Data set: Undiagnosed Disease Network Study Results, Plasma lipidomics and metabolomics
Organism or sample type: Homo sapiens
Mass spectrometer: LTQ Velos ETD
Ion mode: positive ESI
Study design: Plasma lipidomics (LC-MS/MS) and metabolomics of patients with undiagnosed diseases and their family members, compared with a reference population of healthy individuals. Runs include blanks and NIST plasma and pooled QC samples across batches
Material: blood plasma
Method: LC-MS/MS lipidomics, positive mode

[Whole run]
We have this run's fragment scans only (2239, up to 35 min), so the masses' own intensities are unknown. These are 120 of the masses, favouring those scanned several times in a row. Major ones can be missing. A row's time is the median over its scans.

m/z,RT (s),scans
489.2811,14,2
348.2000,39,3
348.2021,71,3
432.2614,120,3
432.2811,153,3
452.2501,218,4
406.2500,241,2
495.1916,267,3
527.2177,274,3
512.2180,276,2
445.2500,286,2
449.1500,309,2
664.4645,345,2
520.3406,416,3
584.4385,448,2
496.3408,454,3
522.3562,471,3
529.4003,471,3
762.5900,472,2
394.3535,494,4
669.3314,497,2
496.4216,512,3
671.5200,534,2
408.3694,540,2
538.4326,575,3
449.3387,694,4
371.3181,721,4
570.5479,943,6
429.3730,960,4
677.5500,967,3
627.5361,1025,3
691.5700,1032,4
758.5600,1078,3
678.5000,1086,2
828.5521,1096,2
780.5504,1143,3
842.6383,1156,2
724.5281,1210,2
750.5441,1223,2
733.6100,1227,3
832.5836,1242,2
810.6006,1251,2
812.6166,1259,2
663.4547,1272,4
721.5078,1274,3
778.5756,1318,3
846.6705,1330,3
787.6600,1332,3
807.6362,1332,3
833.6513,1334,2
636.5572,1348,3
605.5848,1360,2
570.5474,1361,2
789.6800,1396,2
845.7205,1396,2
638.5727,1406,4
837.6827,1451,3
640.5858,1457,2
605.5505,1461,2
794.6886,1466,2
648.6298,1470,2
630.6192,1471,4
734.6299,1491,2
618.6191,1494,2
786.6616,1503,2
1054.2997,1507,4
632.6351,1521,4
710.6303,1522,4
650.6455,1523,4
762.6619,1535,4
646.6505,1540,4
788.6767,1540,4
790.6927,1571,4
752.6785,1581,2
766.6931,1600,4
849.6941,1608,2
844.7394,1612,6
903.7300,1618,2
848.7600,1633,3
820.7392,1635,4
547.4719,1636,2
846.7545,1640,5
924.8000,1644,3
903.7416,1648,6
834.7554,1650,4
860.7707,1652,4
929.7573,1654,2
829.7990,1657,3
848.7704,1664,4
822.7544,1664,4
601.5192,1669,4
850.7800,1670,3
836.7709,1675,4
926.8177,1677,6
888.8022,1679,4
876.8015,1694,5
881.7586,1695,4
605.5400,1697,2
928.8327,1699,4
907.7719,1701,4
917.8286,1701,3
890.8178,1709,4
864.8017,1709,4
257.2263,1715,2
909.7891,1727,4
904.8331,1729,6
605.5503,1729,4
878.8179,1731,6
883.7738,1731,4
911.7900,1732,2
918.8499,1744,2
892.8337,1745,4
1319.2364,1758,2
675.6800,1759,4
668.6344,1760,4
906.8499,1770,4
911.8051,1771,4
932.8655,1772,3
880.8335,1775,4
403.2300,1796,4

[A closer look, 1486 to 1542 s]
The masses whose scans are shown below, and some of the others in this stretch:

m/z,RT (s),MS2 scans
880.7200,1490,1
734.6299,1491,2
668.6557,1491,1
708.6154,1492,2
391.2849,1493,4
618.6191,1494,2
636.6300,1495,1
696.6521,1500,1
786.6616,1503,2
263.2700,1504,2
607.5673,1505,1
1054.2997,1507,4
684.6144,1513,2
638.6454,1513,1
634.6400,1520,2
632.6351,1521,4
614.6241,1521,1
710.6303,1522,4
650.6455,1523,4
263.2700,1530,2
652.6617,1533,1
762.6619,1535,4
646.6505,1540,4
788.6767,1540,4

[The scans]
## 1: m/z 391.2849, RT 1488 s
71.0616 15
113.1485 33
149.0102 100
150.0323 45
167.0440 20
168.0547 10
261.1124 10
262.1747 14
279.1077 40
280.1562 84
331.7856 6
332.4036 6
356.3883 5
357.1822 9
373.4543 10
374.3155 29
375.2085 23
Tentative composition C24H39O4+. This scan alone may not settle the call. Much of the strong signal is not assigned to this ion.

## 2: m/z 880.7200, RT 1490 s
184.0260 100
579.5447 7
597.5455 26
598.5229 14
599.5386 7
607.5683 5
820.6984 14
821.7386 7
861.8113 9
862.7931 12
Tentative composition C52H99NO7P+. This scan alone may not settle the call.

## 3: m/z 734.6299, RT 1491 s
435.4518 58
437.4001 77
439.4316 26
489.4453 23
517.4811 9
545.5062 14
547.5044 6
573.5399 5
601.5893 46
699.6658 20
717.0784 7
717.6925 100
Tentative composition C45H84NO6+. This scan alone may not settle the call.

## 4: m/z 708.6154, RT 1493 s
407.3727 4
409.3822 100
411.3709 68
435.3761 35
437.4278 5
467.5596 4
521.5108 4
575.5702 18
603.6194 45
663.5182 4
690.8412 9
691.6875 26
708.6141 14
Ion formula C43H82NO6+; adduct and structure open. This scan alone may not settle the call. Much of the strong signal is not assigned to this ion.

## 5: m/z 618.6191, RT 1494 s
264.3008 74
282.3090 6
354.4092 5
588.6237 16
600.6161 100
Ion formula C41H80NO2+; adduct and structure open. This scan alone may not settle the call.

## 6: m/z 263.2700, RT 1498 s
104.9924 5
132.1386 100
Tentative composition C14H35N2O2+. Estimated probability 0.74.
Peak formulas, by exact mass: 132.1386: C7H18NO+

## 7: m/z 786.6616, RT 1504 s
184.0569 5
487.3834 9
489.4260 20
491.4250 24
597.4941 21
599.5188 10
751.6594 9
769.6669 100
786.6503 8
Ion formula C49H88NO6+; adduct and structure open. This scan alone may not settle the call. Much of the strong signal is not assigned to this ion.

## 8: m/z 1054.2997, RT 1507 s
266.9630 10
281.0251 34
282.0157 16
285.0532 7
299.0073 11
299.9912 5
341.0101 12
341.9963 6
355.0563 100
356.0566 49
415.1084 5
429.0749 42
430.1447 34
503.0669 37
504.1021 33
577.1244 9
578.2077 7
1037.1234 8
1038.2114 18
Likely siloxane background ion. This scan alone may not settle the call. Estimated probability 0.93.

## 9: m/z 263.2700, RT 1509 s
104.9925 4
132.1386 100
Tentative composition C14H35N2O2+. Estimated probability 0.74.
Peak formulas, by exact mass: 132.1386: C7H18NO+

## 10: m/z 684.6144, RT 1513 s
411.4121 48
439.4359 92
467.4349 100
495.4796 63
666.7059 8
Ion formula C41H82NO6+; adduct and structure open. This scan alone may not settle the call. Estimated probability 0.98.
Peak formulas, by exact mass: 495.4796: C32H63O3+

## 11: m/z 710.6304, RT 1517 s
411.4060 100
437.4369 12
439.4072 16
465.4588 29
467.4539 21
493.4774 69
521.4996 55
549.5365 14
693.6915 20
Ion formula C43H84NO6+; adduct and structure open. This scan alone may not settle the call.

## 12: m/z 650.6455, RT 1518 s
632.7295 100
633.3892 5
Tentative composition C42H84NO3+. Much of the strong signal is not assigned to this ion.

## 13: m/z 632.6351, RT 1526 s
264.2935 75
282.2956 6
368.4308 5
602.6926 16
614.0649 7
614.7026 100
Ion formula C42H82NO2+; adduct and structure open. This scan alone may not settle the call. Much of the strong signal is not assigned to this ion.

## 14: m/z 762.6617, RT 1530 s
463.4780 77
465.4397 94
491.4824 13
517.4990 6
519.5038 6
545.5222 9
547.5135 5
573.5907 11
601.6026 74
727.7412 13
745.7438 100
Ion formula C47H88NO6+; adduct and structure open. This scan alone may not settle the call.

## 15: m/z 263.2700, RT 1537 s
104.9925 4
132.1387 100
Tentative composition C14H35N2O2+. Estimated probability 0.74.
Peak formulas, by exact mass: 132.1387: C7H18NO+

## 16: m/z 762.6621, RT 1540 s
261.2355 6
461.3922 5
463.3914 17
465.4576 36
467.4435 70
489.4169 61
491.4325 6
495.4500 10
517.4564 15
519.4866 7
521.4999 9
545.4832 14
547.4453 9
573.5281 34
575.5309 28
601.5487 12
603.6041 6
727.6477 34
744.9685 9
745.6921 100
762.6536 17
Ion formula C47H88NO6+; adduct and structure open. This scan alone may not settle the call.

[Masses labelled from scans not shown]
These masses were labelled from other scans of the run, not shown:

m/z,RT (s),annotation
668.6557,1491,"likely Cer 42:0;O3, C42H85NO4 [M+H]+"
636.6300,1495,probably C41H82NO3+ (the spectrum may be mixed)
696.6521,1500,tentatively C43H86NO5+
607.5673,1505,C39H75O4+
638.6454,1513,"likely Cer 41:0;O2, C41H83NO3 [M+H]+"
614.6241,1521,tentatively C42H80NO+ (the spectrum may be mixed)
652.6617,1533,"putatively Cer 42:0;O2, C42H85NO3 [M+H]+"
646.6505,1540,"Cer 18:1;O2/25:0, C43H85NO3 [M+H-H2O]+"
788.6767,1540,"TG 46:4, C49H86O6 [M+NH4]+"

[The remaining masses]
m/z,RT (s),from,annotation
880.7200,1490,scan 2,tentatively C52H99NO7P+
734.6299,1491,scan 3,tentatively C45H84NO6+
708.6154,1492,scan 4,probably C43H82NO6+ (the spectrum may be mixed)
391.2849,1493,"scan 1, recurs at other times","tentatively C24H39O4+ (the spectrum may be mixed) (perhaps background, or a peak's tail)"
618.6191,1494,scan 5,probably C41H80NO2+
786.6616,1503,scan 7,probably C49H88NO6+ (the spectrum may be mixed)
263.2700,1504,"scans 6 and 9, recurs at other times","tentatively C14H35N2O2+ (perhaps background, or a peak's tail)"
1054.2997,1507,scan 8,probably a siloxane background ion
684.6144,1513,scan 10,probably C41H82NO6+
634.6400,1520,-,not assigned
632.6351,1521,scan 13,probably C42H82NO2+ (the spectrum may be mixed)
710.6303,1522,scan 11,probably C43H84NO6+
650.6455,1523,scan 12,tentatively C42H84NO3+ (the spectrum may be mixed)
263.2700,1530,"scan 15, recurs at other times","tentatively C14H35N2O2+ (perhaps background, or a peak's tail)"
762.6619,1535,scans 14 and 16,probably C47H88NO6+